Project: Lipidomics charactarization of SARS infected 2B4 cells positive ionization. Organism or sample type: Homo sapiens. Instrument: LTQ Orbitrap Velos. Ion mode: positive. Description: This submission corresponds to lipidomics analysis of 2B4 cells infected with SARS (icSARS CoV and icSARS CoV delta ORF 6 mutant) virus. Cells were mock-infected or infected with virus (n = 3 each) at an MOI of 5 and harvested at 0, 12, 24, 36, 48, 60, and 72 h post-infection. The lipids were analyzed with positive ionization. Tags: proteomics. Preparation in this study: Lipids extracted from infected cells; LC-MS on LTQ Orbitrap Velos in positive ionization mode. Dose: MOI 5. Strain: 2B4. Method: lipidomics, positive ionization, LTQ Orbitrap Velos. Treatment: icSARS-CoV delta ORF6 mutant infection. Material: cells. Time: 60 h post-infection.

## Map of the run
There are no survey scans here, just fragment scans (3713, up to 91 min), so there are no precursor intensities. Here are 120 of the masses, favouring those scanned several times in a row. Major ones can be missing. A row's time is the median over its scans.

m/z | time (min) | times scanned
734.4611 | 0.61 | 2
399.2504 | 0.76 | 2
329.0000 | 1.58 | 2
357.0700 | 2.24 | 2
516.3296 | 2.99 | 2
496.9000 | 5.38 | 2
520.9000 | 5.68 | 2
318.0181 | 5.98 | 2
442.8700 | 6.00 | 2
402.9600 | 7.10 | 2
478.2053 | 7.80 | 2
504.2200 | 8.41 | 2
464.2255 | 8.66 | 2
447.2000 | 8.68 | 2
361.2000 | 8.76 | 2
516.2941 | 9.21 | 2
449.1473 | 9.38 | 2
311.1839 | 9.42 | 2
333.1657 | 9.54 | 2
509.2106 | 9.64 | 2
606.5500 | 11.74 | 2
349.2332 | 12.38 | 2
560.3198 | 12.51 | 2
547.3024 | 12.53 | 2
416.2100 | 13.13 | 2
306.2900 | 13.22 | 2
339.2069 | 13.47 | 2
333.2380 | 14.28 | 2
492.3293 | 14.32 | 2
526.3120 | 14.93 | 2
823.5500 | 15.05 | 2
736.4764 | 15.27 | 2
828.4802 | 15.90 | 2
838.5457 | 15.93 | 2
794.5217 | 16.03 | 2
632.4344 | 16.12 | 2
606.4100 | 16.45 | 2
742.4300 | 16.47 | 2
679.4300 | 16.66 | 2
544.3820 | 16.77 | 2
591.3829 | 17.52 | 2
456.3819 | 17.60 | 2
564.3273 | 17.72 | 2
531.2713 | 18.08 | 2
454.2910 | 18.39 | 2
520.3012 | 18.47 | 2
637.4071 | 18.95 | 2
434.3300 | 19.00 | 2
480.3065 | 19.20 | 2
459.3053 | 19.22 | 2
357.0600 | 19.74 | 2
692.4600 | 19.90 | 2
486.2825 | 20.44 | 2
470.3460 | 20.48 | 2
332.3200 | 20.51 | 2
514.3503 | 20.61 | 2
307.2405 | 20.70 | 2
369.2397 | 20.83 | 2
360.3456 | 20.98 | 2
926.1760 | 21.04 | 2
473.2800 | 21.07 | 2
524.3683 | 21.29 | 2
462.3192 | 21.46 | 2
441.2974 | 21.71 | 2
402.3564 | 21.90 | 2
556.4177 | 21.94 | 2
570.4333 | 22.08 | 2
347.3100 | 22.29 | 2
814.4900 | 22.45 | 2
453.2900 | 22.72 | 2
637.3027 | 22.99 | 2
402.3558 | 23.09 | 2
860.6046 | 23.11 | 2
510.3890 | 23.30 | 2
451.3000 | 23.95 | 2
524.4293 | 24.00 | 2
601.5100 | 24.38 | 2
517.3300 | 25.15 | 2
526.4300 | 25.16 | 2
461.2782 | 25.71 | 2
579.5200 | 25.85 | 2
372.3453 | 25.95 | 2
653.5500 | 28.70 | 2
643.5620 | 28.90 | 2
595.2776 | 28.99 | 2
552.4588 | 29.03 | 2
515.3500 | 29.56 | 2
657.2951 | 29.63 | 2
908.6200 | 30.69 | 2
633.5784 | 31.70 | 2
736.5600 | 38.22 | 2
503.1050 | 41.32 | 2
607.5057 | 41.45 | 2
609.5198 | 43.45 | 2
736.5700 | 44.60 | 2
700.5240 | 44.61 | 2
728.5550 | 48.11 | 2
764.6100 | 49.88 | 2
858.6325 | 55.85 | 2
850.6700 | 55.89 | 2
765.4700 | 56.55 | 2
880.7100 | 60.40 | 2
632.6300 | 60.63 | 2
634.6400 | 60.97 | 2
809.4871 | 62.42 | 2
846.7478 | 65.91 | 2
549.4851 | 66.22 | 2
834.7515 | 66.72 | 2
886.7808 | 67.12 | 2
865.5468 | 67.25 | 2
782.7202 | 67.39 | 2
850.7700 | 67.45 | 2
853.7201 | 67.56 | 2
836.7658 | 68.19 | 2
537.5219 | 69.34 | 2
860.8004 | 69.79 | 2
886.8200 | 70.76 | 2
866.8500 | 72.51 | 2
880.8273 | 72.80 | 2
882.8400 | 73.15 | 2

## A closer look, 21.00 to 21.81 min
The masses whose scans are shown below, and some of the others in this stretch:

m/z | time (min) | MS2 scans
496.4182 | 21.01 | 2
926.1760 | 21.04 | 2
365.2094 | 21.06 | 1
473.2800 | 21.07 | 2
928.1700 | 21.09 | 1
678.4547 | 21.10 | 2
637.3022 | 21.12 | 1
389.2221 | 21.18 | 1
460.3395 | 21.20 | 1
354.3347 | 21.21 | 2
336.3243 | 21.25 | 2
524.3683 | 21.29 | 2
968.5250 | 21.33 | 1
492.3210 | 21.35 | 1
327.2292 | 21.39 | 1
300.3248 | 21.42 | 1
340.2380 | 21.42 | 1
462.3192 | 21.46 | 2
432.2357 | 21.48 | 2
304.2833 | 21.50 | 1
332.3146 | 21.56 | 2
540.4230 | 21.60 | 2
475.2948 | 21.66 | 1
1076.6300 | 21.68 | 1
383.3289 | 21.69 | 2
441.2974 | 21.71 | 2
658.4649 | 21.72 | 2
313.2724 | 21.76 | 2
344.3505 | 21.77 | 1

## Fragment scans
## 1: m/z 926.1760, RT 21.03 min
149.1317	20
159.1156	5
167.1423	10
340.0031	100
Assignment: Low-mass fragments fit 167.1423 C11H19O+, 149.1317 C11H17+. No formula scored well. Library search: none.

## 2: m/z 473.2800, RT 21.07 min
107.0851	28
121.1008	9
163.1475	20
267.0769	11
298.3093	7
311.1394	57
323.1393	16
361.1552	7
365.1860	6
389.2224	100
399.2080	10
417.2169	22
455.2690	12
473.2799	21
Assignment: Precursor loses H2O to 455.2690, C4H8 to 417.2169. Low-mass fragments fit 163.1475 C12H19+, 121.1008 C9H13+, 107.0851 C8H11+. Ranked ion formulas (unconfirmed): C28H42O4P+ 0.27. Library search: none.

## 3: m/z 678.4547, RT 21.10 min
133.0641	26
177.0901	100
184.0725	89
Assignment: Ranked ion formulas (unconfirmed): C38H64NO9+ 0.84. Top candidate: [M+H]+ of C38H63NO9. Under C38H64NO9+: peaks explained: 177.0901 C11H13O2+, 133.0641 C9H9O+. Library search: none.

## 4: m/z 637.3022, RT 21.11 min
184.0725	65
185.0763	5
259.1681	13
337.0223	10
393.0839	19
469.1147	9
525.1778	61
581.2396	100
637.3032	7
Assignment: Precursor loses C4H8 to 581.2396. Ranked ion formulas (unconfirmed): C28H46N4NaO11+ 0.10. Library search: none.

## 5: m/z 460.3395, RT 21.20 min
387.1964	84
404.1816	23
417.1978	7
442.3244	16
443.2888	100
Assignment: Best ion formula, uncertain: C28H46NO4+. A better scan would help confirm this. Much of the strong signal is not assigned to this ion.

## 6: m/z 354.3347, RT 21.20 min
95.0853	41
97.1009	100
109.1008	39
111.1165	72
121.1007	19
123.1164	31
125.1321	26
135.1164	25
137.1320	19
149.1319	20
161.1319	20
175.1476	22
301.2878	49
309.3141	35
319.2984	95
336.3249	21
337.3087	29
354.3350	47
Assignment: Likely formula C22H43NO2 ([M+H]+, ion C22H44NO2+).
Annotated peaks:
354.3350 C22H44NO2+ precursor
337.3087 C22H41O2+ loss of NH3
336.3249 C22H42NO+ loss of H2O
319.2984 C22H39O+ loss of H2O + NH3
309.3141 C21H41O+ loss of CH3NO
301.2878 C22H37+ loss of 2 H2O + NH3
175.1476 C13H19+
161.1319 C12H17+
149.1319 C11H17+
137.1320 C10H17+
135.1164 C10H15+
125.1321 C9H17+
123.1164 C9H15+
121.1007 C9H13+
111.1165 C8H15+
109.1008 C8H13+
97.1009 C7H13+
95.0853 C7H11+

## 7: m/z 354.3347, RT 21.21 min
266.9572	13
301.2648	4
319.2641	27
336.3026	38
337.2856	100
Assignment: Best ion formula, uncertain: C22H44NO2+. A better scan would help confirm this. Much of the strong signal is not assigned to this ion.

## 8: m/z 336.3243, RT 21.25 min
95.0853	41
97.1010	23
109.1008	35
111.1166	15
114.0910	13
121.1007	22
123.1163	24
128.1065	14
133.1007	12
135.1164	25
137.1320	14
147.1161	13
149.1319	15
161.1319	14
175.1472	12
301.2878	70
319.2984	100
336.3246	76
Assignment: Appears at about the same time as scan 6, and together they fit one molecule, C22H43NO2, as [M+H]+ there and [M+H-H2O]+ here. So this ion is probably C22H42NO+.
Annotated peaks:
336.3246 C22H42NO+ precursor
319.2984 C22H39O+ loss of NH3
301.2878 C22H37+ loss of H2O + NH3
175.1472 C13H19+
161.1319 C12H17+
149.1319 C11H17+ loss of C11H25NO
147.1161 C11H15+
137.1320 C10H17+ loss of C12H25NO
135.1164 C10H15+
133.1007 C10H13+
128.1065 C7H14NO+
123.1163 C9H15+
121.1007 C9H13+
114.0910 C6H12NO+
111.1166 C8H15+
109.1008 C8H13+
97.1010 C7H13+
95.0853 C7H11+

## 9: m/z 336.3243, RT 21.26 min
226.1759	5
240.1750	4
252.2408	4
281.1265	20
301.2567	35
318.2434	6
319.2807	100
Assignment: Comes out with scan 6, and together they fit one molecule, C22H43NO2, as [M+H]+ there and [M+H-H2O]+ here. So this ion is probably C22H42NO+.

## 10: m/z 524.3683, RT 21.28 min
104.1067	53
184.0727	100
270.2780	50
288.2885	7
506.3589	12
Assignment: Lipid: LPC 18:0 (C26H54NO7P, [M+H]+).
Annotated peaks:
506.3589 C26H53NO6P+ loss of H2O
288.2885 C17H38NO2+
270.2780 C17H36NO+
184.0727 C5H15NO4P+
104.1067 C5H14NO+

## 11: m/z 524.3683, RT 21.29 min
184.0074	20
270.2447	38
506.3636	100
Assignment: Best ion formula, uncertain: C26H55NO7P+.

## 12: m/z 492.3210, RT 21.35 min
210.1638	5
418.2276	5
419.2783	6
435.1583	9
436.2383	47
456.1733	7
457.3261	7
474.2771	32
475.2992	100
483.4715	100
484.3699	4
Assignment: Best ion formula, uncertain: C28H47NO4P+. This ion alone may not settle the call. Much of the strong signal is not assigned to this ion.

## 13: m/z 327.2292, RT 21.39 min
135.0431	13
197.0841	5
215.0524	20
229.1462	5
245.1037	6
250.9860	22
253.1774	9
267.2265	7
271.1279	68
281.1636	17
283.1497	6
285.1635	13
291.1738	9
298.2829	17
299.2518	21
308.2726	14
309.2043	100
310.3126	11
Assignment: Best ion formula, uncertain: C22H31O2+. A better scan would help confirm this. Much of the strong signal is not assigned to this ion.

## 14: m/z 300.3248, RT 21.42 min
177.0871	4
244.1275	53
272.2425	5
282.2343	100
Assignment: Ion formula C19H42NO+; adduct and structure open. A better scan would help confirm this. Much of the strong signal is not assigned to this ion.

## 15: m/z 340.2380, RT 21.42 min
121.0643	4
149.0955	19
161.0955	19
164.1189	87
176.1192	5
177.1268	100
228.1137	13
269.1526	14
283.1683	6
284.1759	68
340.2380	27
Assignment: [M]+, C23H32O2, Cc1cc(Cc2cc(C)cc(C(C)(C)C)c2O)c(O)c(C(C)(C)C)c1, 2,2`-Methylenebis(6-tert-butyl-p-cresol) [level 2]. (Benzenoids > Benzene and substituted derivatives).
Annotated peaks:
340.2380 C23H32O2+ precursor
284.1759 C19H24O2+•
283.1683 C19H23O2+ (*c1cc(C)cc(Cc2cc(C)cc(C(C)(C)C)c2O)c1O)
269.1526 C18H21O2+ loss of C5H11
228.1137 C15H16O2+•
177.1268 C12H17O+ (*Cc1cc(C)cc(C(C)(C)C)c1O)
164.1189 C11H16O+•
161.0955 C11H13O+ loss of C12H19O
149.0955 C10H13O+ loss of C13H19O
121.0643 C8H9O+

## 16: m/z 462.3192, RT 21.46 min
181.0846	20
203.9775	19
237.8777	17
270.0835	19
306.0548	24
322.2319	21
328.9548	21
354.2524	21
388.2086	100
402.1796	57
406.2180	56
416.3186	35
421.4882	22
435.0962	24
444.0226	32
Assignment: Best ion formula, uncertain: C27H44NO5+.

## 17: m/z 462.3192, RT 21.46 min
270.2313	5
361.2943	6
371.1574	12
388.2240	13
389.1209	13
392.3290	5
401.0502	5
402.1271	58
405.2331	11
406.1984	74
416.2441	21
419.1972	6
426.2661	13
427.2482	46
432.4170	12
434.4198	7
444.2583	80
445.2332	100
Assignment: Ion formula C27H44NO5+; adduct and structure open. A better scan would help confirm this. Much of the strong signal is not assigned to this ion.

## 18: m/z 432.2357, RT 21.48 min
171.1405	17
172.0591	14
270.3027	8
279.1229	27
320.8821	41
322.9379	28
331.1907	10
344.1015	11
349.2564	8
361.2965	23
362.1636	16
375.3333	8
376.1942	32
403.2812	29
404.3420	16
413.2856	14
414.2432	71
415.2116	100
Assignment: Best ion formula, uncertain: C24H34NO6+.

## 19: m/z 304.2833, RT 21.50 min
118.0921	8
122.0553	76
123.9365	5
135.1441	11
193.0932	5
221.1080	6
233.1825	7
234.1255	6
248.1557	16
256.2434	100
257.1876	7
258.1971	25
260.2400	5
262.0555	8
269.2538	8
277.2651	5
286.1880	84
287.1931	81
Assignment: Ion formula C17H38NO3+; adduct and structure open. A better scan would help confirm this. Much of the strong signal is not assigned to this ion.

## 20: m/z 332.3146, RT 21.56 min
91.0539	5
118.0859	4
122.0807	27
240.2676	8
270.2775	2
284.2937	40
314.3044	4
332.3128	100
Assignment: Best ion formula, uncertain: C19H42NO3+.
Annotated peaks:
332.3128 C19H42NO3+ precursor
314.3044 C19H40NO2+ loss of H2O
284.2937 C18H38NO+ loss of CH4O2
270.2775 C17H36NO+ loss of C2H6O2
240.2676 C16H34N+ loss of C3H8O3
122.0807 C4H12NO3+
118.0859 C5H12NO2+
91.0539 C7H7+

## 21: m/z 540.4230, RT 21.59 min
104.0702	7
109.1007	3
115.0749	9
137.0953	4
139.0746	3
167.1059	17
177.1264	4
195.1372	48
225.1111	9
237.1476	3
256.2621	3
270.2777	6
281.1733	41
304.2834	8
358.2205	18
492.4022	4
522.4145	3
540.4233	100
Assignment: Best ion formula, uncertain: C31H58NO6+.
Annotated peaks:
540.4233 C31H58NO6+ precursor
522.4145 C31H56NO5+ loss of H2O
492.4022 C30H54NO4+ loss of CH4O2
358.2205 C18H32NO6+ loss of C13H26
304.2834 C17H38NO3+
281.1733 C16H25O4+
270.2777 C17H36NO+
256.2621 C16H34NO+
237.1476 C14H21O3+
225.1111 C12H17O4+
195.1372 C12H19O2+
177.1264 C12H17O+
167.1059 C10H15O2+
139.0746 C8H11O2+
137.0953 C9H13O+
115.0749 C6H11O2+
109.1007 C8H13+
104.0702 C4H10NO2+

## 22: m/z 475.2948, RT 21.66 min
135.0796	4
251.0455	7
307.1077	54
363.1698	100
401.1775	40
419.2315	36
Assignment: Likely formula C28H43O4P ([M+H]+, ion C28H44O4P+). Class: Organic phosphoric acids and derivatives.
Structure candidates for C28H43O4P [M+H]+, most likely first:
bis(2,4-ditert-butylphenyl) hydrogen phosphate, CC(C)(C)c1ccc(OP(=O)(O)Oc2ccc(C(C)(C)C)cc2C(C)(C)C)c(C(C)(C)C)c1: 35%
none of these: 65%
Annotated peaks:
419.2315 C24H36O4P+ loss of C4H8
363.1698 C20H28O4P+ loss of C8H16
307.1077 C16H20O4P+ loss of C12H24
251.0455 C12H12O4P+
135.0796 C9H11O+

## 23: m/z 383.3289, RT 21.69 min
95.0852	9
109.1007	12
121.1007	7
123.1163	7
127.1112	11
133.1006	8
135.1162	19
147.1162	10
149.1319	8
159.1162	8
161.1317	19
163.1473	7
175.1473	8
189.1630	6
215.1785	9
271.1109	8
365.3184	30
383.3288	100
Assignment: Ion formula C27H43O+; adduct and structure open. Class: Steroids and steroid derivatives.
Annotated peaks:
383.3288 C27H43O+ precursor
365.3184 C27H41+ loss of H2O
215.1785 C16H23+ loss of C11H20O
189.1630 C14H21+ loss of C13H22O
175.1473 C13H19+
163.1473 C12H19+
161.1317 C12H17+
159.1162 C12H15+
149.1319 C11H17+
147.1162 C11H15+
135.1162 C10H15+
133.1006 C10H13+
127.1112 C8H15O+
123.1163 C9H15+
121.1007 C9H13+
109.1007 C8H13+
95.0852 C7H11+

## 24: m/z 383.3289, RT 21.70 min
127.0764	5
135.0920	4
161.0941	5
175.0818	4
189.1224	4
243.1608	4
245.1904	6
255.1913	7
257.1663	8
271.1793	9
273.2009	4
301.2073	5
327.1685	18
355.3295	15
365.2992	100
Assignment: Ion formula C27H43O+; adduct and structure open. A better scan would help confirm this. Much of the strong signal is not assigned to this ion.

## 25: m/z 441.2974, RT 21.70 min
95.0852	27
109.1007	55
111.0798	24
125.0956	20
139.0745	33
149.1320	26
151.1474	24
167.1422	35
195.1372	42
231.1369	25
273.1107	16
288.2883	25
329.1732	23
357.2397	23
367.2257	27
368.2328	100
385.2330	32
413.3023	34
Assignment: Best ion formula, uncertain: C28H41O4+.
Annotated peaks:
413.3023 C27H41O3+ loss of CO
368.2328 C24H32O3+•
367.2257 C24H31O3+ loss of C4H10O
357.2397 C23H33O3+ loss of C5H8O
329.1732 C20H25O4+ loss of C8H16
273.1107 C16H17O4+ loss of C12H24
231.1369 C15H19O2+
195.1372 C12H19O2+
167.1422 C11H19O+
151.1474 C11H19+
149.1320 C11H17+
139.0745 C8H11O2+
125.0956 C8H13O+
111.0798 C7H11O+
109.1007 C8H13+
95.0852 C7H11+

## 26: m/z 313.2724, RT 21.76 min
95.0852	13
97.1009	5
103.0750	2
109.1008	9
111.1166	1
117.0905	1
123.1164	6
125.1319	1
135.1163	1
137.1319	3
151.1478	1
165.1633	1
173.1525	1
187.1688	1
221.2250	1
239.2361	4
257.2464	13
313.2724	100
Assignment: Ion formula C19H37O3+; adduct and structure open. Class: Glycerolipids.
Annotated peaks:
313.2724 C19H37O3+ precursor
257.2464 C16H33O2+ loss of C3H4O
239.2361 C16H31O+ loss of C3H6O2
221.2250 C16H29+ loss of C3H8O3
187.1688 C11H23O2+ loss of C8H14O
173.1525 C10H21O2+ loss of C9H16O
165.1633 C12H21+ loss of C7H16O3
151.1478 C11H19+ loss of C8H18O3
137.1319 C10H17+ loss of C9H20O3
135.1163 C10H15+
125.1319 C9H17+ loss of C10H20O3
123.1164 C9H15+ loss of C10H22O3
117.0905 C6H13O2+ loss of C13H24O
111.1166 C8H15+
109.1008 C8H13+
103.0750 C5H11O2+
97.1009 C7H13+
95.0852 C7H11+

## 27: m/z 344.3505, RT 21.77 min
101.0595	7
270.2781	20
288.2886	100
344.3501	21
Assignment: Best ion formula, uncertain: C21H46NO2+.
Annotated peaks:
344.3501 C21H46NO2+ precursor
288.2886 C17H38NO2+ loss of C4H8
270.2781 C17H36NO+ loss of C4H10O
101.0595 C5H9O2+

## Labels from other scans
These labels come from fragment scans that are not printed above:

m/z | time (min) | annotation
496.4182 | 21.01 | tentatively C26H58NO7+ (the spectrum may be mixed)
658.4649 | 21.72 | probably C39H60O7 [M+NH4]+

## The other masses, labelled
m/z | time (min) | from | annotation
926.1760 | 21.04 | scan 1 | not assigned
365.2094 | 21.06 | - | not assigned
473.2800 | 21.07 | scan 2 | not assigned
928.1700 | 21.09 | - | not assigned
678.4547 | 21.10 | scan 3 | not assigned
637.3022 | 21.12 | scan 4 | not assigned
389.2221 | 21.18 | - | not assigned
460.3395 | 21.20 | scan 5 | tentatively C28H46NO4+ (the spectrum may be mixed)
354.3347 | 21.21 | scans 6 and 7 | probably C22H43NO2 [M+H]+
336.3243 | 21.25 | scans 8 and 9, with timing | probably [M+H-H2O]+ of the molecule that gives 354.3347 (C22H43NO2)
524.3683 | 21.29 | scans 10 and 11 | LPC 18:0, C26H54NO7P [M+H]+
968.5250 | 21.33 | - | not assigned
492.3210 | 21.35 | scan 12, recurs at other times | tentatively C28H47NO4P+ (the spectrum may be mixed) (perhaps background, or a peak's tail)
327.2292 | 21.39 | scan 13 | tentatively C22H31O2+ (the spectrum may be mixed)
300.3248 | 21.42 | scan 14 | probably C19H42NO+ (the spectrum may be mixed)
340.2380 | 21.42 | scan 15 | putatively 2,2`-Methylenebis(6-tert-butyl-p-cresol), C23H32O2 [M]+, usually a lab contaminant
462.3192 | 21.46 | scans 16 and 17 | tentatively C27H44NO5+
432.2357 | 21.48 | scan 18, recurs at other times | tentatively C24H34NO6+ (perhaps background, or a peak's tail)
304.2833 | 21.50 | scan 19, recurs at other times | probably C17H38NO3+ (the spectrum may be mixed) (perhaps background, or a peak's tail)
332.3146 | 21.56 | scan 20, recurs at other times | tentatively C19H42NO3+ (perhaps background, or a peak's tail)
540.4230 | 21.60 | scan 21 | tentatively C31H58NO6+
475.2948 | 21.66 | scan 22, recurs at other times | probably C28H43O4P [M+H]+ (perhaps background, or a peak's tail)
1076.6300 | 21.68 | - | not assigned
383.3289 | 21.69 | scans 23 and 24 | C27H43O+
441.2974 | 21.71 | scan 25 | tentatively C28H41O4+
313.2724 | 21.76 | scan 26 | C19H37O3+
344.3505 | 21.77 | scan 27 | tentatively C21H46NO2+

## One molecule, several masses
- At 21.21 min, 2 masses probably come from one molecule, C22H43NO2: 354.3347 [M+H]+ and 336.3243 [M+H-H2O]+.